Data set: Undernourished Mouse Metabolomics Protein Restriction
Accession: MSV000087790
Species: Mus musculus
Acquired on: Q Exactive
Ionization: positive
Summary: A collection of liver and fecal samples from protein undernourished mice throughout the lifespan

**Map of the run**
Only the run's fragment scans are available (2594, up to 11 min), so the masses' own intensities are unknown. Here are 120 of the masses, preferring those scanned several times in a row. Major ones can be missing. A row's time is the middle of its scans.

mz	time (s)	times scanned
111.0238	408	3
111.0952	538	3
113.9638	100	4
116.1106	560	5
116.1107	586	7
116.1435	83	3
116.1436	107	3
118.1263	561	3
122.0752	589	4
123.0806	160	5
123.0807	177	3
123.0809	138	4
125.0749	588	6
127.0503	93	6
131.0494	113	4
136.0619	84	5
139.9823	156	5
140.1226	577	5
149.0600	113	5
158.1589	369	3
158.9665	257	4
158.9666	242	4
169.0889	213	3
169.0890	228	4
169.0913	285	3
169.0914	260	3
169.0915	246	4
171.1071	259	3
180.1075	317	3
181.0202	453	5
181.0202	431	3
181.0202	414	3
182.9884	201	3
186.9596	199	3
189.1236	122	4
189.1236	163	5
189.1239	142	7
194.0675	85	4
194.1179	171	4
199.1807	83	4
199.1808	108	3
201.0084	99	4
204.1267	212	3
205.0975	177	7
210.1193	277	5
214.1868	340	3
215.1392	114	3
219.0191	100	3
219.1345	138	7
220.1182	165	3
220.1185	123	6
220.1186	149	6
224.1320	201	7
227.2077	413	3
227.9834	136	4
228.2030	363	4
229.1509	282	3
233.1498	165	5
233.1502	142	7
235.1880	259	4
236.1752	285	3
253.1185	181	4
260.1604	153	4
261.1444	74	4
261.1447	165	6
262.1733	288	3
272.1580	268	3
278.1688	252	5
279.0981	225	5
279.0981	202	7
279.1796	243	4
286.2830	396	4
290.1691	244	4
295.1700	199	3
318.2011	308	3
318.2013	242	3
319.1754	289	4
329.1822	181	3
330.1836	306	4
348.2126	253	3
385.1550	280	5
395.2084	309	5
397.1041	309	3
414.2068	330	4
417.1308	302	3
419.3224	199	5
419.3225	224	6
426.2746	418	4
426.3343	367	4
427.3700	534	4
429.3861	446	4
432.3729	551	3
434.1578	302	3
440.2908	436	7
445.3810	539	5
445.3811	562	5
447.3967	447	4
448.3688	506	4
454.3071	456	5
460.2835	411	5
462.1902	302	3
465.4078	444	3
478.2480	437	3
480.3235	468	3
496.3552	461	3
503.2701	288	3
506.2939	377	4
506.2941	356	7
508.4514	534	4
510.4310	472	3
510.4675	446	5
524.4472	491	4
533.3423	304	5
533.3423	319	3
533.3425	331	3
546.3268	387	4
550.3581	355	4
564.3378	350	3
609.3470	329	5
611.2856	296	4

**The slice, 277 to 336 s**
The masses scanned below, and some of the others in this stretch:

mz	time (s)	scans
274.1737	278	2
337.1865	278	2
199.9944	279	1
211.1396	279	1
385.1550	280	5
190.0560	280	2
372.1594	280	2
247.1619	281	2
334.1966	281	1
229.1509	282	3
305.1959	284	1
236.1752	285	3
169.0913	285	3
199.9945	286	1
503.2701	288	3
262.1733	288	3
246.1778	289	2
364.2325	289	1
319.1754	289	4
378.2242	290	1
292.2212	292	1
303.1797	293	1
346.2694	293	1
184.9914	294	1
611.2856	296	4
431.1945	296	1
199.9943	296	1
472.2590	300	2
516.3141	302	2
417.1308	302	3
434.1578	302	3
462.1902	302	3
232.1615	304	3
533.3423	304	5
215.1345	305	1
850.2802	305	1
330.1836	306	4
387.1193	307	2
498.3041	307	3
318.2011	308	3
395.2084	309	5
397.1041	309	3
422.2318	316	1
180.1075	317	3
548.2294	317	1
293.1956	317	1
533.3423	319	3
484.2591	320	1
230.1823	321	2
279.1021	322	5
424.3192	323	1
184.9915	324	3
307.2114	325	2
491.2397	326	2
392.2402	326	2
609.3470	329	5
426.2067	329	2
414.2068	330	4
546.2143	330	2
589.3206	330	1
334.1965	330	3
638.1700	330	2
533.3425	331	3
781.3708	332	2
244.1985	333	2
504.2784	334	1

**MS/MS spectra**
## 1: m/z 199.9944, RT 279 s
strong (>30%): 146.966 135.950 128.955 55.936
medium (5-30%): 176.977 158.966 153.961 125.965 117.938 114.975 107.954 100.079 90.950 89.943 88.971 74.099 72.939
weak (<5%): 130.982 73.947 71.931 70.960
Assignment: Reads as inorganic or metal-containing ion.

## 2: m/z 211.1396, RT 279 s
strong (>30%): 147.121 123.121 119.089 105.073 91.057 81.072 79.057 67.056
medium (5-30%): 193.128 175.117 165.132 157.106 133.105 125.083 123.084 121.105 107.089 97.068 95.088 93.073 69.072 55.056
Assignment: Precursor loses H2O to 193.128, 2 H2O to 175.117.

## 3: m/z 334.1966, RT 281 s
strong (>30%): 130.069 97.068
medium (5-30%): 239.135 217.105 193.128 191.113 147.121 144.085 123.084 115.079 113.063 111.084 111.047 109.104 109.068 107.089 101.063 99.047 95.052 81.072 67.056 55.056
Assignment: Ion formula probably C14H28N3O6+. The call may need more than this one scan. Some main peaks are unassigned, so the spectrum may be mixed.

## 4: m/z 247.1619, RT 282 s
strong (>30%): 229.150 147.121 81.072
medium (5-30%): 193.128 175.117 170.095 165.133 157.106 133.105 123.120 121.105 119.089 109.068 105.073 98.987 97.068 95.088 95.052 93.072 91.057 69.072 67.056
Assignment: Precursor loses H2O to 229.150.

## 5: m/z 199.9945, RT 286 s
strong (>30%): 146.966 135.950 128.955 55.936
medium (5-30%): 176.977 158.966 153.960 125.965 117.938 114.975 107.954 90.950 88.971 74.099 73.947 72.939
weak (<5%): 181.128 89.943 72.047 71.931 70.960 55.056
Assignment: Reads as inorganic or metal-containing ion.

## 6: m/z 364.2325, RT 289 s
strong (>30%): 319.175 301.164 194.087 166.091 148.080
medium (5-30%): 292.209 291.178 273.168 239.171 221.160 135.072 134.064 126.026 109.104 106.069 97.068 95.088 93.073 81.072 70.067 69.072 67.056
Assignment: Ion formula probably C17H34NO7+. The call may need more than this one scan.

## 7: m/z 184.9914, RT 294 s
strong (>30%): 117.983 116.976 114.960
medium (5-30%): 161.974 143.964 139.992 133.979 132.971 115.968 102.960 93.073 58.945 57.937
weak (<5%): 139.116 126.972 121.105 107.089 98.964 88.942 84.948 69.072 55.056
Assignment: Reads as inorganic or metal-containing ion.

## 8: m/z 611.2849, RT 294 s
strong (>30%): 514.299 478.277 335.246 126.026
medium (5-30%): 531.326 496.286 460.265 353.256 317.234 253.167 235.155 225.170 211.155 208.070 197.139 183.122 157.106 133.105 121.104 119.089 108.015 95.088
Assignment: Ion formula probably C33H40N4NaO6+. Another ion of the same compound would help confirm this.

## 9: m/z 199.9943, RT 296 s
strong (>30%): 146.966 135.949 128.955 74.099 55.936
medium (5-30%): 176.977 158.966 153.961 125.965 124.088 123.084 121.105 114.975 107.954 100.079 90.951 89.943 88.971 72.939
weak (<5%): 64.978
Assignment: Reads as inorganic or metal-containing ion.

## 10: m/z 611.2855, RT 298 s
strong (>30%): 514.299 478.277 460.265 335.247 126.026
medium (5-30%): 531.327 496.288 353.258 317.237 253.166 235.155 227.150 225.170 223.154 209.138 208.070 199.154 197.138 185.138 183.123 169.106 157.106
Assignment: Ion formula probably C33H40N4NaO6+. Another ion of the same compound would help confirm this.

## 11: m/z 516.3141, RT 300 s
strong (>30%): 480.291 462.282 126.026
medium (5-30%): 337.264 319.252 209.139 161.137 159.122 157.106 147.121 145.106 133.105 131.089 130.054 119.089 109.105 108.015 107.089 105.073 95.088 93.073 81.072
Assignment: Precursor loses 2 H2O to 480.291, 3 H2O to 462.282.

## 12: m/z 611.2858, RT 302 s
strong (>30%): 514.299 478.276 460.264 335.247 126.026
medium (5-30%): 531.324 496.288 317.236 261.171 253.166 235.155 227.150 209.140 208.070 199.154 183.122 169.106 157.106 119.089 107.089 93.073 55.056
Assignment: Ion formula probably C33H40N4NaO6+. Another ion of the same compound would help confirm this.

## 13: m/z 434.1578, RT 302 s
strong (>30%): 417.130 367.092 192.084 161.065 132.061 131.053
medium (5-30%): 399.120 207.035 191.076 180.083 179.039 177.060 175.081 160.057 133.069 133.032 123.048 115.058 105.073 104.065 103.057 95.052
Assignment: Precursor loses NH3 to 417.130, H2O + NH3 to 399.120.

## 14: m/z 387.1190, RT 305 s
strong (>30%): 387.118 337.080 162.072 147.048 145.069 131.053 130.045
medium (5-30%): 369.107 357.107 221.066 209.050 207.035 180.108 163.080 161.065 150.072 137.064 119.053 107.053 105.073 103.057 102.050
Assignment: Precursor loses H2O to 369.107, CH2O to 357.107.

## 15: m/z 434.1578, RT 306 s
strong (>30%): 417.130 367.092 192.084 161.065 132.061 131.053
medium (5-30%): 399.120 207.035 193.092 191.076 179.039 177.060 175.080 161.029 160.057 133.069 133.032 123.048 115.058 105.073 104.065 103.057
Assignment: Precursor loses NH3 to 417.130, H2O + NH3 to 399.120.

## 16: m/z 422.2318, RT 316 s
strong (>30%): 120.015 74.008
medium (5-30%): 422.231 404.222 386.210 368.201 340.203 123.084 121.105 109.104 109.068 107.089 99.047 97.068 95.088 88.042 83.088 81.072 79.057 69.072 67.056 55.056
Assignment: Precursor loses H2O to 404.222, 2 H2O to 386.210, 3 H2O to 368.201.

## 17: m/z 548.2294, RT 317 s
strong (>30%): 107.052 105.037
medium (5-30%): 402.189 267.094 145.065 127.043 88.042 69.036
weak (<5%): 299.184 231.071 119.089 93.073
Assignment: Ranked ion formulas (unconfirmed): C26H39NNaO8S+ 0.09.

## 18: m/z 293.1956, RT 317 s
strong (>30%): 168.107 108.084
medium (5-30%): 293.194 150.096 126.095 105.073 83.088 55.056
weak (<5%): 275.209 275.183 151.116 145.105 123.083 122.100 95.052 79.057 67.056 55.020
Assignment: Ion formula probably C14H29O6+. The call may need more than this one scan. Some main peaks are unassigned, so the spectrum may be mixed.

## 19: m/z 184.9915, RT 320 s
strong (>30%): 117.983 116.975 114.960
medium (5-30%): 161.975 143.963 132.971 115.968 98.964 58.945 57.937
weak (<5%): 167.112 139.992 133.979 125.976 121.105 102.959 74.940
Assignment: Reads as inorganic or metal-containing ion.

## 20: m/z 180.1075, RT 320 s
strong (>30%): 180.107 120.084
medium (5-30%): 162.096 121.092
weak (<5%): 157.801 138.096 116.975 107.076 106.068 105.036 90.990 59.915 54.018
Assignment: Precursor loses H2O to 162.096, C2H2O to 138.096.

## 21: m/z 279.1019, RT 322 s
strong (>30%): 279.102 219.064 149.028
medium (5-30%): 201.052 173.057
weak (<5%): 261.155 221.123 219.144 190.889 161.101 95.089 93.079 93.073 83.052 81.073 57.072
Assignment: Ion formula probably C10H19N2O5S+. The call may need more than this one scan.

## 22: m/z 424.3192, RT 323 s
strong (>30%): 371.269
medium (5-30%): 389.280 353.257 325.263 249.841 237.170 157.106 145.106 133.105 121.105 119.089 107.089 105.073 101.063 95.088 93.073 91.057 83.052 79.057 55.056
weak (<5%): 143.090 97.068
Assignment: Ion formula probably C23H42N3O4+. A better scan would help confirm this.

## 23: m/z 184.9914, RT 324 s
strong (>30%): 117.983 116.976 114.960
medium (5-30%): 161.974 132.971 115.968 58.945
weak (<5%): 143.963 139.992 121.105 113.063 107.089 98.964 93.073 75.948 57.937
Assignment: Reads as inorganic or metal-containing ion.

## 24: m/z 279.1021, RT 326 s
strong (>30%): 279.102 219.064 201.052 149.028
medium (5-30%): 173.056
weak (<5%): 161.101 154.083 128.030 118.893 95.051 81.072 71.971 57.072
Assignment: Ion formula probably C10H19N2O5S+. The call may need more than this one scan.

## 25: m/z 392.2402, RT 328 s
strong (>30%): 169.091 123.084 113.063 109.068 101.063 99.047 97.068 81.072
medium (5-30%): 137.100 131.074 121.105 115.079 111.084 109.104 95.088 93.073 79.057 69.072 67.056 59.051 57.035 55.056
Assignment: Ion formula probably C20H35NNaO5+. Another ion of the same compound would help confirm this. Some main peaks are unassigned, so the spectrum may be mixed.

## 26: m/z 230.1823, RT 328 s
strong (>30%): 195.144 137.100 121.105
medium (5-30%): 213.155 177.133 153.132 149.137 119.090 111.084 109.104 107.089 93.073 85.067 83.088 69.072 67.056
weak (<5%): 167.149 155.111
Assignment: Precursor loses NH3 to 213.155, H2O + NH3 to 195.144.

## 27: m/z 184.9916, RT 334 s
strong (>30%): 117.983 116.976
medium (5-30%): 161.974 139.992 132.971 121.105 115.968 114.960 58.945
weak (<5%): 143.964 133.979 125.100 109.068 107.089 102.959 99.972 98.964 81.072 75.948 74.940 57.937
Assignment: Reads as inorganic or metal-containing ion.

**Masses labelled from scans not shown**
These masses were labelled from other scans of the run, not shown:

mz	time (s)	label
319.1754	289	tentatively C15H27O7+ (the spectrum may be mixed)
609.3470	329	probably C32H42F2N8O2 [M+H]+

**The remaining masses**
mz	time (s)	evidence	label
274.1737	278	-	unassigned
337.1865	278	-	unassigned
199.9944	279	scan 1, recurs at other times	probably an inorganic or metal-containing ion (perhaps background, or a peak's tail)
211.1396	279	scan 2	unassigned
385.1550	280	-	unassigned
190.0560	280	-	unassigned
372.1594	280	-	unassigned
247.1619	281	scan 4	unassigned
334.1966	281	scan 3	tentatively C14H28N3O6+ (the spectrum may be mixed)
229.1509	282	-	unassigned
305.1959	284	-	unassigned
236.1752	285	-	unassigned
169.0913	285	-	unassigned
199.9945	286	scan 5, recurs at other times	probably an inorganic or metal-containing ion (perhaps background, or a peak's tail)
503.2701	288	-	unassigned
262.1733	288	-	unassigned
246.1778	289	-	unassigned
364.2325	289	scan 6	tentatively C17H34NO7+
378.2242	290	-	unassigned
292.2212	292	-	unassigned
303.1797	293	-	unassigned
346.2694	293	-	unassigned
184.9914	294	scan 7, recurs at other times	probably an inorganic or metal-containing ion (perhaps background, or a peak's tail)
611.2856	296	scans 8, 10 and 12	tentatively C33H40N4NaO6+
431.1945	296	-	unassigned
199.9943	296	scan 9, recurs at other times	probably an inorganic or metal-containing ion (perhaps background, or a peak's tail)
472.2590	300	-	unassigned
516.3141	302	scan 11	unassigned
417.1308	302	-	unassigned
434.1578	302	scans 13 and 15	unassigned
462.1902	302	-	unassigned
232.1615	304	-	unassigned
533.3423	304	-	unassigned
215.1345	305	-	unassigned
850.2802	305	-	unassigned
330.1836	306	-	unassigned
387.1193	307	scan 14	unassigned
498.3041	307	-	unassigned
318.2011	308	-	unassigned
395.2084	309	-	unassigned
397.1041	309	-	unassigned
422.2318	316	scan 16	unassigned
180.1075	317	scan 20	unassigned
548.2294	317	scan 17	unassigned
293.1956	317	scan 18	tentatively C14H29O6+ (the spectrum may be mixed)
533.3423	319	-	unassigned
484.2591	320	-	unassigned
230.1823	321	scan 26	unassigned
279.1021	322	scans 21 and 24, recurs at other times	tentatively C10H19N2O5S+ (perhaps background, or a peak's tail)
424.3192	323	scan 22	tentatively C23H42N3O4+
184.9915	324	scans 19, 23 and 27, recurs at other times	probably an inorganic or metal-containing ion (perhaps background, or a peak's tail)
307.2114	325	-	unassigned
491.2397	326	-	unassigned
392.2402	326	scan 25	tentatively C20H35NNaO5+ (the spectrum may be mixed)
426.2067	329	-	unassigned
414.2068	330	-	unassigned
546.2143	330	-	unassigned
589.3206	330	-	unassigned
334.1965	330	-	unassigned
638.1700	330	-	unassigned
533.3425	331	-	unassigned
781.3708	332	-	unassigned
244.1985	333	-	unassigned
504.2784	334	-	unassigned